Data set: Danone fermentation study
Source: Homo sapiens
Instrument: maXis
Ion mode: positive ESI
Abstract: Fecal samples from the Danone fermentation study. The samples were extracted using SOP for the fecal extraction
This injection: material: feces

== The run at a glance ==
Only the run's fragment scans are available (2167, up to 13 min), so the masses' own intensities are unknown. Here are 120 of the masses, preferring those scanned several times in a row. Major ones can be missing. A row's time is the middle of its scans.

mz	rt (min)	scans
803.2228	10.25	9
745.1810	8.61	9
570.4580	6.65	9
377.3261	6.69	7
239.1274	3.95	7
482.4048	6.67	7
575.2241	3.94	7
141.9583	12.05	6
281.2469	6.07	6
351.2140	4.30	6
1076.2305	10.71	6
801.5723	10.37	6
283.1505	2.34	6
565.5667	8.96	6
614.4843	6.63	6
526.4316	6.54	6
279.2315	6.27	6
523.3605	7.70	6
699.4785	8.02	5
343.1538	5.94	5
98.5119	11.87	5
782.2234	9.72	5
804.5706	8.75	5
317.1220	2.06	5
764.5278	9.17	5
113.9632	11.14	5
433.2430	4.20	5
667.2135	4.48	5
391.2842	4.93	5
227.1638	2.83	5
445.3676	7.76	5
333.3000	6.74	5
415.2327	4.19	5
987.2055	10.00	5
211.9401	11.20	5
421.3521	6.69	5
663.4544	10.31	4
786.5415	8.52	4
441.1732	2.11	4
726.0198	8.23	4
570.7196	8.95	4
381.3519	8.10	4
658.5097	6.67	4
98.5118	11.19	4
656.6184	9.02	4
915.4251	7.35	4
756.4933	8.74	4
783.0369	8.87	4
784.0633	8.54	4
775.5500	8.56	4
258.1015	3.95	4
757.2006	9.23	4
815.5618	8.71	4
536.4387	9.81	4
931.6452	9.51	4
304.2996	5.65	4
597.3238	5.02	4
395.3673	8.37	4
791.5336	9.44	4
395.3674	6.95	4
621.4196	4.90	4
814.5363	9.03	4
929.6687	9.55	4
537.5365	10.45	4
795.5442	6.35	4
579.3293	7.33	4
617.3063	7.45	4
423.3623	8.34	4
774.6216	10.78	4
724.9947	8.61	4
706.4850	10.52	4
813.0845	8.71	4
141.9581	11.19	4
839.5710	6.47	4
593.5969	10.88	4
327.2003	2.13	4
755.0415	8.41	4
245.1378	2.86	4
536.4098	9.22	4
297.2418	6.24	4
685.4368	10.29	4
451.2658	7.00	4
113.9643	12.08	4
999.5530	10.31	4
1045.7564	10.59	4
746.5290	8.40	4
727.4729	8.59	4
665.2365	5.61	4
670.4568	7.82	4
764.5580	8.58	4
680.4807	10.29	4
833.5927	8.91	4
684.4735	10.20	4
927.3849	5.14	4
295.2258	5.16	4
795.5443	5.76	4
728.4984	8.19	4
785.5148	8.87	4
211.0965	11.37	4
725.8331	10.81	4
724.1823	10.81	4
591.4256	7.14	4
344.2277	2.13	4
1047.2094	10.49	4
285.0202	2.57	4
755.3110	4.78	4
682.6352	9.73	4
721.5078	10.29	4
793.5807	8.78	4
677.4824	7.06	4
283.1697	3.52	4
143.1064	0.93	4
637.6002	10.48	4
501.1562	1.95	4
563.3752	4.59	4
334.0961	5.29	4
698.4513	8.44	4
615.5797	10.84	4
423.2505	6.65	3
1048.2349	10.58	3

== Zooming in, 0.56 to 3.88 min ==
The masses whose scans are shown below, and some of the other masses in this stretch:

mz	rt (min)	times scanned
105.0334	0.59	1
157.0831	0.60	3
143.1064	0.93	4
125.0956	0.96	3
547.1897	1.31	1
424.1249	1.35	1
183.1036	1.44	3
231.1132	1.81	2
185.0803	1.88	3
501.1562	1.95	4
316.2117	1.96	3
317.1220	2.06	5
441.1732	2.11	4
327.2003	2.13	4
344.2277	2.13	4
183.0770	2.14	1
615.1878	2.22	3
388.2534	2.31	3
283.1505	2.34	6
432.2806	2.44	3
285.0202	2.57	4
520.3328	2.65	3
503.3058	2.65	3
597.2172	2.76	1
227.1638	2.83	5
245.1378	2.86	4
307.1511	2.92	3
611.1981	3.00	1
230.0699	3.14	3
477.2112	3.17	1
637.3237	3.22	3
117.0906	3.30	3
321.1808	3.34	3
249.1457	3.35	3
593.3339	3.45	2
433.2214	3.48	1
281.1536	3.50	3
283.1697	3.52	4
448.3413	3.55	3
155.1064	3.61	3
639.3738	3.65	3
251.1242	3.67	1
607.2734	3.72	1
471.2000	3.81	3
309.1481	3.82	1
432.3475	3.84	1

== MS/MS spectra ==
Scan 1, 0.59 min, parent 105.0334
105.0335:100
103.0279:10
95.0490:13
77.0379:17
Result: C7H5O+; most likely C7H4O as [M+H]+. No structure assigned.

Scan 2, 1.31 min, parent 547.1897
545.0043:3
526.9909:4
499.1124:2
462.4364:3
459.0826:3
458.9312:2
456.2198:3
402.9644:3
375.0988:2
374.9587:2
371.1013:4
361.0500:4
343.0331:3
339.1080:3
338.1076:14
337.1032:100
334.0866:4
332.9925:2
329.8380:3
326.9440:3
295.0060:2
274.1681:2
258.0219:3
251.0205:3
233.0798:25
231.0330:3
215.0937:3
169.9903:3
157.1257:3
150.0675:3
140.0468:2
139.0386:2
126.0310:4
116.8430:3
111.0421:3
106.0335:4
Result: Best ion formula, uncertain: C30H31N2O6S+. A better scan would help confirm this.
Chance of each structure for C30H30N2O6S [M+H]+: 13% CCOC(Cc1ccc(OCc2ccc(Sc3ccc(-c4cc(C(=O)NC)no4)cc3)cc2C)cc1)C(=O)O; 87% none of these
Fragment ions: 233.0798 = C13H13O4+; 337.1032 = C24H17S+; 361.0500 = C16H13N2O6S+ (loss of C14H18); 371.1013 = C22H15N2O4+ (loss of C8H16O2S)

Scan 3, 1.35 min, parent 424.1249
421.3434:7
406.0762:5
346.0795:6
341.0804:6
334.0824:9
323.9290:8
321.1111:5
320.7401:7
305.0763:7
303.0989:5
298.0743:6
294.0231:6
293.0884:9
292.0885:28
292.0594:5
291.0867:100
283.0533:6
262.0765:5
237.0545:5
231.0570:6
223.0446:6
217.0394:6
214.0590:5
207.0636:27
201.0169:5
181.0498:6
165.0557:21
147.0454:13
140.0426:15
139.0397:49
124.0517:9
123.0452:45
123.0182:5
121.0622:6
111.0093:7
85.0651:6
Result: Best ion formula, uncertain: C19H22NO10+.
Fragment ions: 85.0651 = C5H9O+; 139.0397 = C7H7O3+; 181.0498 = C9H9O4+; 223.0446 = C7H11O8+; 291.0867 = C15H15O6+ (loss of C4H7NO4); 292.0594 = C17H10NO4+; 294.0231 = C12H8NO8+ (loss of C7H14O2)

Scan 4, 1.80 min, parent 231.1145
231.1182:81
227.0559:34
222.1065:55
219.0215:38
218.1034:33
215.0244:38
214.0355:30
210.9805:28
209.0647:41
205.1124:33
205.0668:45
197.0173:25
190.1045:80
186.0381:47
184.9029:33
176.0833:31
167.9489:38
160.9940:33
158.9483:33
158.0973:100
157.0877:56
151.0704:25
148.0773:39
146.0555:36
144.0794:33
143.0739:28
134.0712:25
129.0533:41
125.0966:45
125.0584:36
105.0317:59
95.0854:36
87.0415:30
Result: Low-mass fragments fit 125.0966 C8H13O+, 95.0854 C7H11+. No formula scored well. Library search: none.

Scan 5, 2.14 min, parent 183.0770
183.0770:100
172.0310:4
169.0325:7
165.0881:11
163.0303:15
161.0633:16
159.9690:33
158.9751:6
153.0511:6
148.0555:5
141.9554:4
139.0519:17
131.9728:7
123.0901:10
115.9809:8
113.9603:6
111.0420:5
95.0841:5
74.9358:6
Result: Best ion formula, uncertain: C6H16O4P+. This spectrum alone may not be enough to confirm it.

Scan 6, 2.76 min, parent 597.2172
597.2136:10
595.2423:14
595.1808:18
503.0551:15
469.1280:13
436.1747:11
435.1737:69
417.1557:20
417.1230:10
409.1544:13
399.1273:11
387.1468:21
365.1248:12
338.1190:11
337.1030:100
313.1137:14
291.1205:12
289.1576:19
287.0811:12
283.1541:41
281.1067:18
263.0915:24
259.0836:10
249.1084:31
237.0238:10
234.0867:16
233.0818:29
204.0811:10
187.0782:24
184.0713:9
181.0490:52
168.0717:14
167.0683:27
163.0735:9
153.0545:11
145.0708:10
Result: Precursor loses C6H12O6 to 417.1557. Low-mass fragments fit 153.0545 C8H9O3+. No formula scored well. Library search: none.

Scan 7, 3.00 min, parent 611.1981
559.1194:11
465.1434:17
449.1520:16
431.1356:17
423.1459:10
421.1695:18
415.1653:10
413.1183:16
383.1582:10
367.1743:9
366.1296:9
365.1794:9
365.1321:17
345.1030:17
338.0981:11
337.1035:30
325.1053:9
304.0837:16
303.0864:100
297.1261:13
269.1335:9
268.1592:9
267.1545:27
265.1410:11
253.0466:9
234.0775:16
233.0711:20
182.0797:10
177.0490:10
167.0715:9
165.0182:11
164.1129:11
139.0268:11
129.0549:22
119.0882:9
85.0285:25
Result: Likely Hesperidin, COc1ccc(C2CC(=O)c3c(O)cc(OC4OC(COC5OC(C)C(O)C(O)C5O)C(O)C(O)C4O)cc3O2)cc1O or a close isomer (C28H34O15, [M+H]+).

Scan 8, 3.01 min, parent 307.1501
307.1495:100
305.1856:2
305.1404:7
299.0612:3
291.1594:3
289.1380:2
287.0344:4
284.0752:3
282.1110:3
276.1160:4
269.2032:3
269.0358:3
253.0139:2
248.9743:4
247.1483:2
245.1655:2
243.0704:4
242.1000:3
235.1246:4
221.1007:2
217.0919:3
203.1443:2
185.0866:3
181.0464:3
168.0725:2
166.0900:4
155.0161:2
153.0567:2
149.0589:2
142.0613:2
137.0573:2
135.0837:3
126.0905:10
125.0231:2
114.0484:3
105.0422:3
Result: Best ion formula, uncertain: C15H24NaO5+. A better scan would help confirm this.

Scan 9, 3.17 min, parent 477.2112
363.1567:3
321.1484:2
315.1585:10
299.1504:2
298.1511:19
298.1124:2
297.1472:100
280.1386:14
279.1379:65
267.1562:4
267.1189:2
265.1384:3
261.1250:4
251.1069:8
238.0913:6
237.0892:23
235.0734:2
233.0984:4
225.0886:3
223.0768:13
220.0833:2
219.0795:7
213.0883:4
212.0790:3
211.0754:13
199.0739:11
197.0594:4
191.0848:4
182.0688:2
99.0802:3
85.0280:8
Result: C25H33O9+; most likely C25H32O9 as [M+H]+. No structure assigned.
Fragment ions: 85.0280 = C4H5O2+; 191.0848 = C15H11+; 199.0739 = C13H11O2+; 211.0754 = C14H11O2+; 219.0795 = C16H11O+; 251.1069 = C17H15O2+; 279.1379 = C19H19O2+ (loss of C6H14O7); 297.1472 = C19H21O3+ (loss of C6H12O6); 315.1585 = C19H23O4+ (loss of C6H10O5)

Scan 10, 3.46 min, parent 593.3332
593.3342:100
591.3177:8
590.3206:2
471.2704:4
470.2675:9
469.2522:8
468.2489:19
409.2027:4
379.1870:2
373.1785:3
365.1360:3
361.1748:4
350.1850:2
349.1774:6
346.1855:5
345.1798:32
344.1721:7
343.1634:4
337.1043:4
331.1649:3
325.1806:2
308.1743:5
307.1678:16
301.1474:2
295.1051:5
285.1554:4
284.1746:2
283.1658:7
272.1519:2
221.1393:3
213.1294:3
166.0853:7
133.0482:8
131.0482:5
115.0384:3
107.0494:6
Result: C33H45N4O6+; most likely C33H44N4O6 as [M+H]+. No structure assigned. Class: Tetrapyrroles and derivatives.
Chance of each structure for C33H44N4O6 [M+H]+: 39% Urobilinogen, CCC1=C(C)C(Cc2[nH]c(Cc3[nH]c(CC4NC(=O)C(C)=C4CC)c(C)c3CCC(=O)O)c(CCC(=O)O)c2C)NC1=O; 61% none of these
Fragment ions: 107.0494 = C7H7O+; 115.0384 = C5H7O3+; 131.0482 = C9H7O+; 166.0853 = C9H12NO2+; 283.1658 = C14H23N2O4+; 284.1746 = C17H22N3O+; 285.1554 = C12H21N4O4+; 295.1051 = C14H17NO6+•; 307.1678 = C21H23O2+; 308.1743 = C19H22N3O+; 325.1806 = C21H25O3+; 331.1649 = C18H23N2O4+; 337.1043 = C18H15N3O4+•; 343.1634 = C19H23N2O4+; 344.1721 = C19H24N2O4+•; 345.1798 = C19H25N2O4+; 350.1850 = C21H24N3O2+; 361.1748 = C19H25N2O5+; 373.1785 = C25H25O3+; 379.1870 = C19H27N2O6+; 409.2027 = C25H29O5+ (loss of C8H16N4O); 468.2489 = C26H34N3O5+ (loss of C7H11NO); 470.2675 = C31H36NO3+ (loss of C2H9N3O3); 593.3342 = C33H45N4O6+ precursor

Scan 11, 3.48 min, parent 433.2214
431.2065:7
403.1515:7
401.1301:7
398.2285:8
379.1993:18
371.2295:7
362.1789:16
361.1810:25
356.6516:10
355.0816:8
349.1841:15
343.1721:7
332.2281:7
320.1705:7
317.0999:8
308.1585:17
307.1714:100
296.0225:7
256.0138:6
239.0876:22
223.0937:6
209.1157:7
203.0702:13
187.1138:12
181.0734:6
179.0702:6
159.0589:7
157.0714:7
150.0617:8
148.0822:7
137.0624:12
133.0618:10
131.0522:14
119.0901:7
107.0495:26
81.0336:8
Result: Best ion formula, uncertain: C24H33O7+. A better scan would help confirm this.

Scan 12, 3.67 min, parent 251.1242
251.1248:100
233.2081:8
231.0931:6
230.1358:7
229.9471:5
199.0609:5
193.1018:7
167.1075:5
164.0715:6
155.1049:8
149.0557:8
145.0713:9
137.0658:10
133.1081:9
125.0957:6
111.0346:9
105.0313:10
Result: Best ion formula, uncertain: C12H20NaO4+. A better scan would help confirm this.

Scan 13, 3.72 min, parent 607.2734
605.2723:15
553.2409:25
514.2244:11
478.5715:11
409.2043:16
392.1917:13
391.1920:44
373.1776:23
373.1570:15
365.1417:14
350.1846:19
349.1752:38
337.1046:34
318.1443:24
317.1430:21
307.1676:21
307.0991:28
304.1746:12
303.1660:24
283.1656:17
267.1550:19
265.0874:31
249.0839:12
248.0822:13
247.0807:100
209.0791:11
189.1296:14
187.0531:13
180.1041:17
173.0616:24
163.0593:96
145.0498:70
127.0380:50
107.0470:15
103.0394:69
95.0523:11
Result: C31H43O12+; most likely C31H42O12 as [M+H]+. No structure assigned.
Fragment ions: 103.0394 = C4H7O3+; 127.0380 = C6H7O3+; 145.0498 = C6H9O4+; 163.0593 = C6H11O5+; 247.0807 = C10H15O7+; 307.1676 = C21H23O2+; 317.1430 = C11H25O10+; 318.1443 = C18H22O5+•; 365.1417 = C15H25O10+; 409.2043 = C18H33O10+ (loss of C13H10O2); 553.2409 = C31H37O9+ (loss of 3 H2O)

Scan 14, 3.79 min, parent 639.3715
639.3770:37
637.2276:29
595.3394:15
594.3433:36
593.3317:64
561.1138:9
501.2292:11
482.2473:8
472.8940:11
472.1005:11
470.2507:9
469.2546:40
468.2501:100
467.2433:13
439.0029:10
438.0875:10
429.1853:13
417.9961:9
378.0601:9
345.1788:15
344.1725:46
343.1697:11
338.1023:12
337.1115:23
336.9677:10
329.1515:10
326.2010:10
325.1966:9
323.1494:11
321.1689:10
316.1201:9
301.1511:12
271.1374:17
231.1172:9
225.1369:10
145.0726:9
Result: Best ion formula, uncertain: C35H51N4O7+. A better scan would help confirm this.
Fragment ions: 145.0726 = C4H9N4O2+; 231.1172 = C18H15+; 301.1511 = C12H21N4O5+; 325.1966 = C13H29N2O7+; 338.1023 = C19H16NO5+; 343.1697 = C24H23O2+; 344.1725 = C19H24N2O4+•; 467.2433 = C28H35O6+ (loss of C7H16N4O); 468.2501 = C26H34N3O5+ (loss of C9H17NO2); 470.2507 = C27H36NO6+ (loss of C8H15N3O); 593.3317 = C33H45N4O6+ (loss of C2H6O); 595.3394 = C34H47N2O7+ (loss of CH4N2); 639.3770 = C35H51N4O7+ precursor

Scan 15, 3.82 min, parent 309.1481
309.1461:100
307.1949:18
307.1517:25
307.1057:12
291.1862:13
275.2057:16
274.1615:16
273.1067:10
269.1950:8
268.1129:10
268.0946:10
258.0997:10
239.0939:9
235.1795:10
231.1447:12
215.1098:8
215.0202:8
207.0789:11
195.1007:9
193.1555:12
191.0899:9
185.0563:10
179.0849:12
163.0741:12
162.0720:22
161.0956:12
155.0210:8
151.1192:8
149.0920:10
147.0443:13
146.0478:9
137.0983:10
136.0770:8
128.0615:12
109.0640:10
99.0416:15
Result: Best ion formula, uncertain: C20H21O3+.

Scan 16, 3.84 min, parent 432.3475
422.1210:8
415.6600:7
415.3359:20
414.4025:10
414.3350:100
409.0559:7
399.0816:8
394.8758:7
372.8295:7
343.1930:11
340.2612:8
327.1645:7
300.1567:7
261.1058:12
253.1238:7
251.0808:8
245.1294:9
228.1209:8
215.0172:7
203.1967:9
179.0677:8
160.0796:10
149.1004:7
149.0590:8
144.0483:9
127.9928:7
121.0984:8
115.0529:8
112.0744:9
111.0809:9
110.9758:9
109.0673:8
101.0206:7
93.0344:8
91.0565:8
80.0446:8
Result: Composition C27H46NO3+; not identified further.
Fragment ions: 111.0809 = C7H11O+; 149.0590 = C9H9O2+; 414.3350 = C27H44NO2+ (loss of H2O)

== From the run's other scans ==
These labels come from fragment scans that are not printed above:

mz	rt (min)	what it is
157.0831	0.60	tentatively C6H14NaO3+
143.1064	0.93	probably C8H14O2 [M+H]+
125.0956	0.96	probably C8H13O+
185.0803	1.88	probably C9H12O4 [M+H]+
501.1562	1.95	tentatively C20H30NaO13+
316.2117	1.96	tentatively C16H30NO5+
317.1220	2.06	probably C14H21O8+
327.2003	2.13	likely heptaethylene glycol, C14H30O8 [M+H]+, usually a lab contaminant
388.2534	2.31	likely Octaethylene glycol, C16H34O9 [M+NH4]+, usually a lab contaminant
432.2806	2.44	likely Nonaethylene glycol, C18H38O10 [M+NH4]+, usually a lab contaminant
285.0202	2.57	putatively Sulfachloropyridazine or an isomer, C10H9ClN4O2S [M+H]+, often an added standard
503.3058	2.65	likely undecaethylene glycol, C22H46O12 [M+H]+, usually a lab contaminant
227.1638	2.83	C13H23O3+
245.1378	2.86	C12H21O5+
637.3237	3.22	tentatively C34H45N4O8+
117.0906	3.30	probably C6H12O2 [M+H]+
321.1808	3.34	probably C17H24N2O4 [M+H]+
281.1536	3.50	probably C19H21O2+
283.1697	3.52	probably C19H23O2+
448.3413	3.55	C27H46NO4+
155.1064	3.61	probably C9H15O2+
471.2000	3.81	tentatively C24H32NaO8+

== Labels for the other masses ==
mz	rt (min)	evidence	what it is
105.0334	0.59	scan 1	probably C7H4O [M+H]+
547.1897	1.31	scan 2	tentatively C30H31N2O6S+
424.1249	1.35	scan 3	tentatively C19H22NO10+
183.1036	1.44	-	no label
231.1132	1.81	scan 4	no label
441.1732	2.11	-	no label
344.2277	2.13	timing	probably [M+NH4]+ of the molecule that gives 327.2003 (likely heptaethylene glycol), usually a lab contaminant
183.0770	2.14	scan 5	tentatively C6H16O4P+
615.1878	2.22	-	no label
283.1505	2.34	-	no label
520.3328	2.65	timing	probably [M+NH4]+ of the molecule that gives 503.3058 (likely undecaethylene glycol), usually a lab contaminant
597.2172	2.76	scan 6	no label
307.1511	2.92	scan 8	tentatively C15H24NaO5+
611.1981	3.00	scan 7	likely Hesperidin or an isomer, C28H34O15 [M+H]+
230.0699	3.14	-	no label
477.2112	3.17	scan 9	probably C25H32O9 [M+H]+
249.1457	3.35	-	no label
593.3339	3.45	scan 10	probably C33H44N4O6 [M+H]+
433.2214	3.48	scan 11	tentatively C24H33O7+
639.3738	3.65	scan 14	tentatively C35H51N4O7+
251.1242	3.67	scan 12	tentatively C12H20NaO4+
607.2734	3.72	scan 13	probably C31H42O12 [M+H]+
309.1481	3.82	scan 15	tentatively C20H21O3+
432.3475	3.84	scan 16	C27H46NO3+

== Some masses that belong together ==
- At 2.13 min, 2 masses probably come from one molecule, likely heptaethylene glycol (C14H30O8), usually a lab contaminant: 327.2003 [M+H]+ and 344.2277 [M+NH4]+.
- At 2.65 min, 2 masses probably come from one molecule, likely undecaethylene glycol (C22H46O12), usually a lab contaminant: 503.3058 [M+H]+ and 520.3328 [M+NH4]+.